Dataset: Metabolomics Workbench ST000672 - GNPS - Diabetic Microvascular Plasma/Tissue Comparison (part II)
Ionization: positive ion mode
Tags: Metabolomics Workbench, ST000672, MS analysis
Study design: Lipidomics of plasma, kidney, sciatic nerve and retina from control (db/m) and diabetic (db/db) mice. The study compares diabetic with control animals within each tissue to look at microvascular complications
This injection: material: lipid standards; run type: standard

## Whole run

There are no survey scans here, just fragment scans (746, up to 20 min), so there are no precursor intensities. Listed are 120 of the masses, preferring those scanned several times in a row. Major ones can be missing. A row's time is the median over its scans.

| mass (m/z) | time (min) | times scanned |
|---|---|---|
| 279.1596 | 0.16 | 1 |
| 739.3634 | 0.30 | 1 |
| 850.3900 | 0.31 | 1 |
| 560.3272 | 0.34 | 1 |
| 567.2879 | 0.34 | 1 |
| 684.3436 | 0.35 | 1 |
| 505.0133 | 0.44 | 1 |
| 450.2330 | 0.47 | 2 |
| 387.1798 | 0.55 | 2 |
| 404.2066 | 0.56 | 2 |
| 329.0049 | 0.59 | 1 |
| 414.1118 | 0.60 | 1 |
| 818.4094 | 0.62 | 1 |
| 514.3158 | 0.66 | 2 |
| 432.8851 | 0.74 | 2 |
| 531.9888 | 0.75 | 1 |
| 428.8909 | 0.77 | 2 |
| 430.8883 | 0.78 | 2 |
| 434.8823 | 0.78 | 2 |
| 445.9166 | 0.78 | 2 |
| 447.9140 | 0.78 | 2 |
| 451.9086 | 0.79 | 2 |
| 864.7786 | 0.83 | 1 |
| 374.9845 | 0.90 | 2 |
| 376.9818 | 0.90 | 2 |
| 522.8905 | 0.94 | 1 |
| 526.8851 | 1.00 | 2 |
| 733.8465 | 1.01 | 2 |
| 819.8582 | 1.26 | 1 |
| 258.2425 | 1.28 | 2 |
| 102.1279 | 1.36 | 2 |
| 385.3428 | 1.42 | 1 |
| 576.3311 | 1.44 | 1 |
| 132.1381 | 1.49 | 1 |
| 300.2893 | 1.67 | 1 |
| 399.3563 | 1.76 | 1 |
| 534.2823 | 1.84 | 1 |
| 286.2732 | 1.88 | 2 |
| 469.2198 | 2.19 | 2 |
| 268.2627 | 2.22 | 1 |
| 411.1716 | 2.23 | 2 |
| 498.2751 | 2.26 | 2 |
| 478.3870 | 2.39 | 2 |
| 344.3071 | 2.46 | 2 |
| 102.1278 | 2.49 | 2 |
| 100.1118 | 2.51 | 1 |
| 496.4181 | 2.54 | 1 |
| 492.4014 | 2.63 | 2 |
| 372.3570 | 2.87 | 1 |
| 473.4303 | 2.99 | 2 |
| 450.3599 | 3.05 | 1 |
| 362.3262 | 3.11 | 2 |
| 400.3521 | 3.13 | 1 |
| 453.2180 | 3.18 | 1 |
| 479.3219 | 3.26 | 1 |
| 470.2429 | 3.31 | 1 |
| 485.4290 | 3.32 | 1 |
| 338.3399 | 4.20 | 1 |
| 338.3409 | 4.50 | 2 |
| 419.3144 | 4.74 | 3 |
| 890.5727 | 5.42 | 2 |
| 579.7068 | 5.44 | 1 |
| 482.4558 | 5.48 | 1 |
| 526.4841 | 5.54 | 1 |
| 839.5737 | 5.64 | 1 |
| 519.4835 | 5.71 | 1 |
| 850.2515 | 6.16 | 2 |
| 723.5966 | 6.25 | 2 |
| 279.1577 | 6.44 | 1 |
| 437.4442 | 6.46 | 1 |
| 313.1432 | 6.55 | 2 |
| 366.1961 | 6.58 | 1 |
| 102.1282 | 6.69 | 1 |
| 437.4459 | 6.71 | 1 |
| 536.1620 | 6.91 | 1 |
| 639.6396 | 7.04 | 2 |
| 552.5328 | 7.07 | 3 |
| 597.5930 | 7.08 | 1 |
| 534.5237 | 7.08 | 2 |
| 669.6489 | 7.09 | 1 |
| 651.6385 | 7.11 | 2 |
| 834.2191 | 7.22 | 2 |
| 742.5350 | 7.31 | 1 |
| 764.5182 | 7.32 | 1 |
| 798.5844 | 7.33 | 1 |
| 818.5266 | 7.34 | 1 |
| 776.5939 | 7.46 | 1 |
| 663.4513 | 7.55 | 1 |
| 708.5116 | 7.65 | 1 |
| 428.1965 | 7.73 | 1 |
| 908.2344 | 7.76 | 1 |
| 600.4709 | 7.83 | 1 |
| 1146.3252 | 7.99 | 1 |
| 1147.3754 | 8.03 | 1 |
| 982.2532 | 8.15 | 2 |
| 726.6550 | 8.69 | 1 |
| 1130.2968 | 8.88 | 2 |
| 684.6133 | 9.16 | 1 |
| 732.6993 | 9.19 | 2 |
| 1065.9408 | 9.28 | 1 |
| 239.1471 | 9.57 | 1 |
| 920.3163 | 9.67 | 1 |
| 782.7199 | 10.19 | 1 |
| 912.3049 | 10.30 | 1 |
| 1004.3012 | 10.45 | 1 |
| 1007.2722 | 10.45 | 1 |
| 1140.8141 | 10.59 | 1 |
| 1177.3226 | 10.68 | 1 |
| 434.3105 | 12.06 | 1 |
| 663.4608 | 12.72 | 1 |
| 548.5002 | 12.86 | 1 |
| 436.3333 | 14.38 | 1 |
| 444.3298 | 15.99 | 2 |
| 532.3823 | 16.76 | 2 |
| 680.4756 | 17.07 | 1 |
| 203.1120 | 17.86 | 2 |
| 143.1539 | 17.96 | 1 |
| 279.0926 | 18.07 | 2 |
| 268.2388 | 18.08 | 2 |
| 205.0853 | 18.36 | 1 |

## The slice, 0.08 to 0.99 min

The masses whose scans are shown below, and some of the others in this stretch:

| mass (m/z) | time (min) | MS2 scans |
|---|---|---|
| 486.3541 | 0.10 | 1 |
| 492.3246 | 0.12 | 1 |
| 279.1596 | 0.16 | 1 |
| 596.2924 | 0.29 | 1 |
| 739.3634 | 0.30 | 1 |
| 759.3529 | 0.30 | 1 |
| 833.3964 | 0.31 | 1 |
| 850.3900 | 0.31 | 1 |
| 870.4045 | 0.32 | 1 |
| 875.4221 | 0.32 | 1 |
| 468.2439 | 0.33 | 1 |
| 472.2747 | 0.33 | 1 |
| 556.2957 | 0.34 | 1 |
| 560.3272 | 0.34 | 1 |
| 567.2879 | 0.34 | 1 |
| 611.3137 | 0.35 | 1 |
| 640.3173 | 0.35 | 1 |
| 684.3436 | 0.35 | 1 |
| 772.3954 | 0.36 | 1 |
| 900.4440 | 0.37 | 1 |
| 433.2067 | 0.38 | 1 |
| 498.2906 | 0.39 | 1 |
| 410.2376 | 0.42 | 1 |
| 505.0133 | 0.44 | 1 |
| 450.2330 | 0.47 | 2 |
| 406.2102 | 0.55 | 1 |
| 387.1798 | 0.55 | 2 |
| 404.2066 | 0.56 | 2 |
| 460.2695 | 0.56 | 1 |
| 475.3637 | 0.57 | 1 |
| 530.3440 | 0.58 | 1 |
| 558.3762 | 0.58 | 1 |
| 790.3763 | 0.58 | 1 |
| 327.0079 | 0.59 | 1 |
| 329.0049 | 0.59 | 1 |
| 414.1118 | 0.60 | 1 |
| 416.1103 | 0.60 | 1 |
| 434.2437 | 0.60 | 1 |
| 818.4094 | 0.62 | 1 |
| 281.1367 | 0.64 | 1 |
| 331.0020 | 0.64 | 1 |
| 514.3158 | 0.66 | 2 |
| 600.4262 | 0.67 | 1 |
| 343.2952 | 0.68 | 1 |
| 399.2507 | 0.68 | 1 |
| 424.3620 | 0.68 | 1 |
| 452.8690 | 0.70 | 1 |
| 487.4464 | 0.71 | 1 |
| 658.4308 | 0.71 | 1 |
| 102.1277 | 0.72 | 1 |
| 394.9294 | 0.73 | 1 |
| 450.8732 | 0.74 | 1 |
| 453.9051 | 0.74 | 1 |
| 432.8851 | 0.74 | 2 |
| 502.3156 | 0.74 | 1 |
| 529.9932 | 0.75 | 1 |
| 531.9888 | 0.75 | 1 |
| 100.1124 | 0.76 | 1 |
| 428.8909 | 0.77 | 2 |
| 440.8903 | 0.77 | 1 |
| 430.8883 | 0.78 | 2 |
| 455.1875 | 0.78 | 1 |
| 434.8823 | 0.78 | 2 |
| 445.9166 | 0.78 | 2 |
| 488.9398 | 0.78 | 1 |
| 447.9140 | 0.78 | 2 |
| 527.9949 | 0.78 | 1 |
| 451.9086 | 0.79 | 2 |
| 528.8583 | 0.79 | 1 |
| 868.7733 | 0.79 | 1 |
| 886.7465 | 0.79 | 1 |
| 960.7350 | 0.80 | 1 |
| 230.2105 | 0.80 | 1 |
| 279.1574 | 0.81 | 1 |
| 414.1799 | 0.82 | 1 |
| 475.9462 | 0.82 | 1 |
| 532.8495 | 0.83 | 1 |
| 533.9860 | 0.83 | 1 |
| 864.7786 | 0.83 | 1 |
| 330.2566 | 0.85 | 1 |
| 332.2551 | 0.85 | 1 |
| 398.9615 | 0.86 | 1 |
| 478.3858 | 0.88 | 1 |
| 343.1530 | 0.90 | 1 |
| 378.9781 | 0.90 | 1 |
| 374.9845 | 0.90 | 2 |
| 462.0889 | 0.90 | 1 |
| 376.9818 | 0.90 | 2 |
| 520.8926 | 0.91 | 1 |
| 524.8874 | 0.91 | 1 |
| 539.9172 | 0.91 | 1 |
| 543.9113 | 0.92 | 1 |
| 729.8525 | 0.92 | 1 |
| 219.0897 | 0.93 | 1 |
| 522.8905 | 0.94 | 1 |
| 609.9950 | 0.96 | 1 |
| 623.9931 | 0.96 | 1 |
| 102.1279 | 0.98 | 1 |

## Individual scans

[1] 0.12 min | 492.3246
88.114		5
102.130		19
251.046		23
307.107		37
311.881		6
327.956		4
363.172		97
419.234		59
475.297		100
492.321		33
Likely bis(2,4-ditert-butylphenyl) hydrogen phosphate, CC(C)(C)c1ccc(OP(=O)(O)Oc2ccc(C(C)(C)C)cc2C(C)(C)C)c(C(C)(C)C)c1 (C28H43O4P, [M+NH4]+). Likely class: Organic phosphoric acids and derivatives.
Peak assignments: 251.046: C12H12O4P+ | 307.107: C16H20O4P+ | 363.172: C20H28O4P+ | 419.234: C24H36O4P+ | 475.297: C28H44O4P+ | 492.321: precursor
Candidates for C28H43O4P [M+NH4]+, with the chance of each: bis(2,4-ditert-butylphenyl) hydrogen phosphate, CC(C)(C)c1ccc(OP(=O)(O)Oc2ccc(C(C)(C)C)cc2C(C)(C)C)c(C(C)(C)C)c1 (0.72) | other (0.28)

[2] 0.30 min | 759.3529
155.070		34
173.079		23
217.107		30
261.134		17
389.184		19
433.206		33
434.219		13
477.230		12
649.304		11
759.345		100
Ranked ion formulas (unconfirmed): C35H55N2O16+, score 0.34.

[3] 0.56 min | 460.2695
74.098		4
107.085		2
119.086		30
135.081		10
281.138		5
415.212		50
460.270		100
Tentative composition C26H38NO6+.
Peak assignments: 119.086: C9H11+ | 135.081: C9H11O+ | 281.138: C15H21O5+ | 415.212: C24H31O6+ | 460.270: precursor

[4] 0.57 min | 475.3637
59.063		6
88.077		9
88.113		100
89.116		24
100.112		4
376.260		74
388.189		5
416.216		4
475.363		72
Low-mass fragments fit 88.113 C5H14N+, 88.077 C4H10NO+.

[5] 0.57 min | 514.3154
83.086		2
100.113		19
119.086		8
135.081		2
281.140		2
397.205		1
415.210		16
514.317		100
Low-mass fragments fit 119.086 C9H11+, 100.113 C6H14N+, 83.086 C6H11+. Ranked ion formulas (unconfirmed): C30H44NO6+, score 0.37.

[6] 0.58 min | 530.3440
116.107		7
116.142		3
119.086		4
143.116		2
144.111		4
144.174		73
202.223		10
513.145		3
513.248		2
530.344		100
Low-mass fragments fit 144.174 C9H22N+, 119.086 C9H11+.

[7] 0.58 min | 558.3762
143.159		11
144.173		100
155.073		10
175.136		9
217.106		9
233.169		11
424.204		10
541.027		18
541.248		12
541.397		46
Low-mass fragments fit 144.173 C9H22N+.

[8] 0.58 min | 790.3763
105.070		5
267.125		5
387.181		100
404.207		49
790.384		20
Tentatively Cc1ccc(C2OC3COC(c4ccc(C)cc4)OC3C(C(O)CO)O2)cc1 (C22H26O6, [2M+NH4]+). Another ion of the same compound would help confirm this.
Peak assignments: 105.070: C8H9+ | 387.181: C22H27O6+ | 404.207: C22H30NO6+ | 790.384: precursor

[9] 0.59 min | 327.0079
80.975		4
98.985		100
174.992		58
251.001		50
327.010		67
Tentative composition C9H19Cl3O4P+.

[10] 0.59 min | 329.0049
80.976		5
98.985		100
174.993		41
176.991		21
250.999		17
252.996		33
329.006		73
Tentative composition C9H19Cl3O4P+. What was isolated is the M+2 isotope of that ion.

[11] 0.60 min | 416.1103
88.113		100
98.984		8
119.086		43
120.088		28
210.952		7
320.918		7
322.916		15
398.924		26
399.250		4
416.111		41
Low-mass fragments fit 119.086 C9H11+, 88.113 C5H14N+.

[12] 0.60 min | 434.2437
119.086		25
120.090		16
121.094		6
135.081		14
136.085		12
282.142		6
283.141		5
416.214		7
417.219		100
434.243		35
Precursor loses NH3 to 417.219. Low-mass fragments fit 119.086 C9H11+.

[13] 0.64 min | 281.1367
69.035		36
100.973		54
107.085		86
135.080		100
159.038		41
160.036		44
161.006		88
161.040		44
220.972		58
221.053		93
Precursor loses C6H10O4 to 135.080. Low-mass fragments fit 69.035 C4H5O+.

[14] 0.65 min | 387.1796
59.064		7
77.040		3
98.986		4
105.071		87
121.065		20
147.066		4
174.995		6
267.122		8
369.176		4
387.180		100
Appears at about the same time as scan 8, and the two masses fit one molecule, C22H26O6, as [2M+NH4]+ there and [M+H]+ here. Tentatively Cc1ccc(C2OC3COC(c4ccc(C)cc4)OC3C(C(O)CO)O2)cc1 (C22H26O6, [M+H]+).
Peak assignments: 105.071: C8H9+ | 121.065: C8H9O+ | 147.066: C6H11O4+ | 267.122: C14H19O5+ | 387.180: precursor
Candidates for C22H26O6 [M+H]+, with the chance of each: Cc1ccc(C2OC3COC(c4ccc(C)cc4)OC3C(C(O)CO)O2)cc1 (0.59) | Cc1ccc(COC2OC3COC(c4ccc(C)cc4)OC3C(O)C2O)cc1 (0.05) | other (0.36)

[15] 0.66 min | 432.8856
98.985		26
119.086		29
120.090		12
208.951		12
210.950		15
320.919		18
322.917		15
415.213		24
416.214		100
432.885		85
Reads as inorganic or metal-containing ion. This scan alone may not settle the call.

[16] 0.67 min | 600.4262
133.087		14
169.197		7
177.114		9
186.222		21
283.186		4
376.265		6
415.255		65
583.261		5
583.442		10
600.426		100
Tentative composition C29H62NO11+. The call may need more than this one scan.
Peak assignments: 133.087: C6H13O3+ | 186.222: C12H28N+ | 415.255: C18H39O10+ | 600.426: precursor

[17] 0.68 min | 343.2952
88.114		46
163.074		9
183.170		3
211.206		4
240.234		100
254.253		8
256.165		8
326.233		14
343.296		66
Tentative composition C19H39N2O3+.
Peak assignments: 163.074: C10H11O2+ | 240.234: C15H30NO+ | 343.296: precursor

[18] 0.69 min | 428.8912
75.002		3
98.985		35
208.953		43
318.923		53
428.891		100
Ion formula C9H16Cl6O4P+; adduct and structure open.

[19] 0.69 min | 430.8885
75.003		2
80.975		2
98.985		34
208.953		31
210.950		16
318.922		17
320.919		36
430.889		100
Tentative composition C9H16Cl6O4P+. What was isolated is the M+2 isotope of that ion.

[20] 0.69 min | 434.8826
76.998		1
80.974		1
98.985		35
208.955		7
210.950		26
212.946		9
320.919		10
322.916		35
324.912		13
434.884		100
Reads as inorganic or metal-containing ion.

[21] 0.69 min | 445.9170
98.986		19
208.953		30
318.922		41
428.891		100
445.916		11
Likely Tris(1,3-dichloro-2-propyl) phosphate, O=P(OC(CCl)CCl)(OC(CCl)CCl)OC(CCl)CCl (C9H15Cl6O4P, [M+NH4]+). Likely class: Organic phosphoric acids and derivatives.
Peak assignments: 208.953: C3H8Cl2O4P+ | 428.891: C9H16Cl6O4P+ | 445.916: precursor
Candidates for C9H15Cl6O4P [M+NH4]+, with the chance of each: Tris(1,3-dichloro-2-propyl) phosphate, O=P(OC(CCl)CCl)(OC(CCl)CCl)OC(CCl)CCl (0.74) | tris(2,3-dichloropropyl) phosphate, O=P(OCC(Cl)CCl)(OCC(Cl)CCl)OCC(Cl)CCl (0.07) | other (0.19)

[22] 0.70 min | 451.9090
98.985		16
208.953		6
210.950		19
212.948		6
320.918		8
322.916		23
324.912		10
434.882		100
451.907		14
Reads as inorganic or metal-containing ion.

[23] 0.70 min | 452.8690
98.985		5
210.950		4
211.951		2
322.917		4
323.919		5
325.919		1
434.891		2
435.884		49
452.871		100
Reads as inorganic or metal-containing ion.

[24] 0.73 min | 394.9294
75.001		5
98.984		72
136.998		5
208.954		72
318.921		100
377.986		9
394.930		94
Reads as inorganic or metal-containing ion.

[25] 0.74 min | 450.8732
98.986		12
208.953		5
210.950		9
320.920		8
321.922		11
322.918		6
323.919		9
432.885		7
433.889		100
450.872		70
Appears at about the same time as scan 21, and the two masses fit one molecule, C9H15Cl6O4P, as [M+NH4]+ there and [M+Na]+ here. The ion is then C9H15Cl6NaO4P+.

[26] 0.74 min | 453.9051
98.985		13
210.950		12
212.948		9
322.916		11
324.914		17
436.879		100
Reads as inorganic or metal-containing ion.

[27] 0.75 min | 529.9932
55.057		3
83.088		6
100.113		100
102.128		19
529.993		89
Low-mass fragments fit 102.128 C6H16N+, 100.113 C6H14N+.

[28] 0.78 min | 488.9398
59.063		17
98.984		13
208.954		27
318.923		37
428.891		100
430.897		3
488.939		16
Reads as inorganic or metal-containing ion.

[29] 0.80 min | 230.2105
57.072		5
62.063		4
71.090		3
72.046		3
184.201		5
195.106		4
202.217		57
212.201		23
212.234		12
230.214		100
Precursor loses H2O to 212.201, CO to 202.217. Ranked ion formulas (unconfirmed): C13H28NO2+, score 0.75. Top candidate: [M+H]+ of C13H27NO2. Under C13H28NO2+: fragments: 212.201 C13H26NO+, 202.217 C12H28NO+.

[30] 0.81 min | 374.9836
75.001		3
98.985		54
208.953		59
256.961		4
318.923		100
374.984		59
Reads as inorganic or metal-containing ion.

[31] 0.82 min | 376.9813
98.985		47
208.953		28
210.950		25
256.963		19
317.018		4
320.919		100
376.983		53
Reads as inorganic or metal-containing ion.

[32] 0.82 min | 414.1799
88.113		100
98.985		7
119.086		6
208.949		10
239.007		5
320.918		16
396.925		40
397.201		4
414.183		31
Low-mass fragments fit 119.086 C9H11+, 88.113 C5H14N+.

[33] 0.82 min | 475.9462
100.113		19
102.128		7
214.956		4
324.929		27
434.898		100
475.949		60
Reads as inorganic or metal-containing ion.

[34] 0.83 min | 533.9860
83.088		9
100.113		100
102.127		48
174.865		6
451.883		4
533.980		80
Low-mass fragments fit 102.127 C6H16N+, 100.113 C6H14N+.

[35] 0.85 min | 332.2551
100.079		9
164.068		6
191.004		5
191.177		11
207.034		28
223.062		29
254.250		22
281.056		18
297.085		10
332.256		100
Not annotated.

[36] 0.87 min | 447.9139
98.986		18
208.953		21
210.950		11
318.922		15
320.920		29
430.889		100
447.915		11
Tentative composition C9H19Cl6NO4P+. What was isolated is the M+2 isotope of that ion.

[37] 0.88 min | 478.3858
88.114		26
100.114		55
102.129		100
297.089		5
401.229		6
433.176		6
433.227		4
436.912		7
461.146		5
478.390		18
Low-mass fragments fit 102.129 C6H16N+, 100.114 C6H14N+. Ranked ion formulas (unconfirmed): C29H52NO4+, score 0.17.

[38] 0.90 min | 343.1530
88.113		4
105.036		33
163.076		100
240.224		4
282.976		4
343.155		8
Tentatively Di(propylene glycol) dibenzoate, CC(COCC(C)OC(=O)c1ccccc1)OC(=O)c1ccccc1 (C20H22O5, [M+H]+). This scan alone may not settle the call.
Peak assignments: 163.076: C10H11O2+ | 343.155: precursor
Candidates for C20H22O5 [M+H]+, with the chance of each: Di(propylene glycol) dibenzoate, CC(COCC(C)OC(=O)c1ccccc1)OC(=O)c1ccccc1 (0.60) | 2-(2-benzoyloxypropoxy)propyl benzoate, CC(COC(=O)c1ccccc1)OCC(C)OC(=O)c1ccccc1 (0.07) | 3-(3-benzoyloxypropoxy)propyl benzoate, O=C(OCCCOCCCOC(=O)c1ccccc1)c1ccccc1 (0.06) | 2-(1-benzoyloxypropan-2-yloxy)propyl benzoate, CC(COC(=O)c1ccccc1)OC(C)COC(=O)c1ccccc1 (0.06) | other (0.21)

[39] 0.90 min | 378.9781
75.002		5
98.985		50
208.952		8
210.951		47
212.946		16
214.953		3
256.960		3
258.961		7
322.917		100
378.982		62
Reads as inorganic or metal-containing ion.

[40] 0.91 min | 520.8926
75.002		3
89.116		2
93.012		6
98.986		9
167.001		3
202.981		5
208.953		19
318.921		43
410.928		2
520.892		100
Reads as inorganic or metal-containing ion.

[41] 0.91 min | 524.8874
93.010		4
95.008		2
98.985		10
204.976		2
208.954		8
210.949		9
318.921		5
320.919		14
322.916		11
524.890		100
Reads as inorganic or metal-containing ion.

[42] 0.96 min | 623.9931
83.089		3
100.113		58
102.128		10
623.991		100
Low-mass fragments fit 102.128 C6H16N+, 100.113 C6H14N+.

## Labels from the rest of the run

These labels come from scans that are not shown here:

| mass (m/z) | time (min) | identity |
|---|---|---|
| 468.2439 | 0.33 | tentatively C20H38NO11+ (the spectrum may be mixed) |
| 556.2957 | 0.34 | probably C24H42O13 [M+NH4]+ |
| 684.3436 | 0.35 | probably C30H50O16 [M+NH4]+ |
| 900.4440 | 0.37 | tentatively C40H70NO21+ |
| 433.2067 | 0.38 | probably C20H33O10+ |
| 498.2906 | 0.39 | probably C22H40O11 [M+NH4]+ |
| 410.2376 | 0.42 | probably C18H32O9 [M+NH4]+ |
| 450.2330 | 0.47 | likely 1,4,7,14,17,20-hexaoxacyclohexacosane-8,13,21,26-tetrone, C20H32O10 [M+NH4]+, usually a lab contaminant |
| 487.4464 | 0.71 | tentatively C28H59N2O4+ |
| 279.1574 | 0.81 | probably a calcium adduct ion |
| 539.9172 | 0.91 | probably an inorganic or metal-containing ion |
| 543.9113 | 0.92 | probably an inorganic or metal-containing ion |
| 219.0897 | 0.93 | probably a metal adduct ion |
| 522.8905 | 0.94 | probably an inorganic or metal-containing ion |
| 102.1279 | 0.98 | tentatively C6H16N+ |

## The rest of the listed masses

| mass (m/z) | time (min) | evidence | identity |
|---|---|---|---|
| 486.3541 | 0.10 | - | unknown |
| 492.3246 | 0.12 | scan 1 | likely bis(2,4-ditert-butylphenyl) hydrogen phosphate, C28H43O4P [M+NH4]+, usually a lab contaminant |
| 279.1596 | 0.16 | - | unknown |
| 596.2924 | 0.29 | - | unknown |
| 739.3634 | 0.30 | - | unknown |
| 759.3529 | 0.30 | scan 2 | unknown |
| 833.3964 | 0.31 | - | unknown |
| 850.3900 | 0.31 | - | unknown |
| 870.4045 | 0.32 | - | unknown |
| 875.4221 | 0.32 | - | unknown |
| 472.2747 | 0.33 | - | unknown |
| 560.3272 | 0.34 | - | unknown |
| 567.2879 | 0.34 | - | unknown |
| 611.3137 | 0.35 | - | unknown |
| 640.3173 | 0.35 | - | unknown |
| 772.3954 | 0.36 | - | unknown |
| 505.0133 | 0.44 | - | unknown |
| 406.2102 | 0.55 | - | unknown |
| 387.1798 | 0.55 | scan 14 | tentatively Cc1ccc(C2OC3COC(c4ccc(C)cc4)OC3C(C(O)CO)O2)cc1, C22H26O6 [M+H]+ |
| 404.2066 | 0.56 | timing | probably [M+NH4]+ of the molecule that gives 387.1798 (C22H26O6) |
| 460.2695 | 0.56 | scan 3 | tentatively C26H38NO6+ |
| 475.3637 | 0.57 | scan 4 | unknown |
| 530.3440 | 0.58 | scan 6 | unknown |
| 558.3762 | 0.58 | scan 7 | unknown |
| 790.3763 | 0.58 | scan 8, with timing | probably [2M+NH4]+ of the molecule that gives 387.1798 (C22H26O6) |
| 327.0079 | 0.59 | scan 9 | tentatively C9H19Cl3O4P+ |
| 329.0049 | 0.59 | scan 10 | perhaps an isotope peak of C9H19Cl3O4P+ |
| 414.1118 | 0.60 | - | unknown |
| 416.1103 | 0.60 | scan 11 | unknown |
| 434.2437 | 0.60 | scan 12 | unknown |
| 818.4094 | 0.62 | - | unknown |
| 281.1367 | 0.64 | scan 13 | unknown |
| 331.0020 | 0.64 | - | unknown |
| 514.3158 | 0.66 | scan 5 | unknown |
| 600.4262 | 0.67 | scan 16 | tentatively C29H62NO11+ |
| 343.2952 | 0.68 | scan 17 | tentatively C19H39N2O3+ |
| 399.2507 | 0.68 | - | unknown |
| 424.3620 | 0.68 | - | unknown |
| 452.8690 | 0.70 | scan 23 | probably an inorganic or metal-containing ion |
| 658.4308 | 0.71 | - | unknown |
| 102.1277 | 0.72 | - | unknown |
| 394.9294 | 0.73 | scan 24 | probably an inorganic or metal-containing ion |
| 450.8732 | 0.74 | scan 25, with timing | probably [M+Na]+ of the molecule that gives 445.9166 (likely Tris(1,3-dichloro-2-propyl) phosphate), usually a lab contaminant |
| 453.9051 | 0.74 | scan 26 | probably an inorganic or metal-containing ion |
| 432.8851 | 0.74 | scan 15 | probably an inorganic or metal-containing ion |
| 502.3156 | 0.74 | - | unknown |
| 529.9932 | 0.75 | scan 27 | unknown |
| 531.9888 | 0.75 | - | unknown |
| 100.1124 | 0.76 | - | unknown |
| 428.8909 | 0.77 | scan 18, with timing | probably [M+H]+ of the molecule that gives 445.9166 (likely Tris(1,3-dichloro-2-propyl) phosphate), usually a lab contaminant |
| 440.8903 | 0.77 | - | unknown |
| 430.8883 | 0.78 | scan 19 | perhaps an isotope peak of C9H16Cl6O4P+ |
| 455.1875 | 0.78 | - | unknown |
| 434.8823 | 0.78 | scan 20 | probably an inorganic or metal-containing ion |
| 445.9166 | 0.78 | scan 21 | likely Tris(1,3-dichloro-2-propyl) phosphate, C9H15Cl6O4P [M+NH4]+, usually a lab contaminant |
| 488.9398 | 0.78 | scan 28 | probably an inorganic or metal-containing ion |
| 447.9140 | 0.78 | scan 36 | perhaps an isotope peak of C9H19Cl6NO4P+ |
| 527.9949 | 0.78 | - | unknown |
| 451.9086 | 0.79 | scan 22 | probably an inorganic or metal-containing ion |
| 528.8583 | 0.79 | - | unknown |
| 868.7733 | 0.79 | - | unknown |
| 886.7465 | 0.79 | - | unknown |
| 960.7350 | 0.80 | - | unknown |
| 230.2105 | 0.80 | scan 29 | unknown |
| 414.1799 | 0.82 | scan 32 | unknown |
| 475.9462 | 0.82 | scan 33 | probably an inorganic or metal-containing ion |
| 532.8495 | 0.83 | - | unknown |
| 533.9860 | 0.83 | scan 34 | unknown |
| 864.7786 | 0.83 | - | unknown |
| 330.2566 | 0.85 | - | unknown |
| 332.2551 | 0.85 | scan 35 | unknown |
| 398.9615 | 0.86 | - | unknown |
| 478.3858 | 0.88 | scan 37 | unknown |
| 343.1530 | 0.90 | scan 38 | tentatively Di(propylene glycol) dibenzoate, C20H22O5 [M+H]+, usually a lab contaminant |
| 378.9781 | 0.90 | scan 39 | probably an inorganic or metal-containing ion |
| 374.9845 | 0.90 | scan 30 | probably an inorganic or metal-containing ion |
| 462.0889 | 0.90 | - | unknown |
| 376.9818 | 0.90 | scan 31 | probably an inorganic or metal-containing ion |
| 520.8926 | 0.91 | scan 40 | probably an inorganic or metal-containing ion |
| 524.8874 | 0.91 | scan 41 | probably an inorganic or metal-containing ion |
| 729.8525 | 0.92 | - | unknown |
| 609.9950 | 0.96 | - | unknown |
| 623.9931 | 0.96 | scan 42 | unknown |

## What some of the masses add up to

- At 0.55 min, 3 masses probably come from one molecule, tentatively Cc1ccc(C2OC3COC(c4ccc(C)cc4)OC3C(C(O)CO)O2)cc1 (C22H26O6): 387.1798 [M+H]+, 404.2066 [M+NH4]+ and 790.3763 [2M+NH4]+.
- At 0.78 min, 3 masses probably come from one molecule, likely Tris(1,3-dichloro-2-propyl) phosphate (C9H15Cl6O4P), usually a lab contaminant: 445.9166 [M+NH4]+, 428.8909 [M+H]+ and 450.8732 [M+Na]+.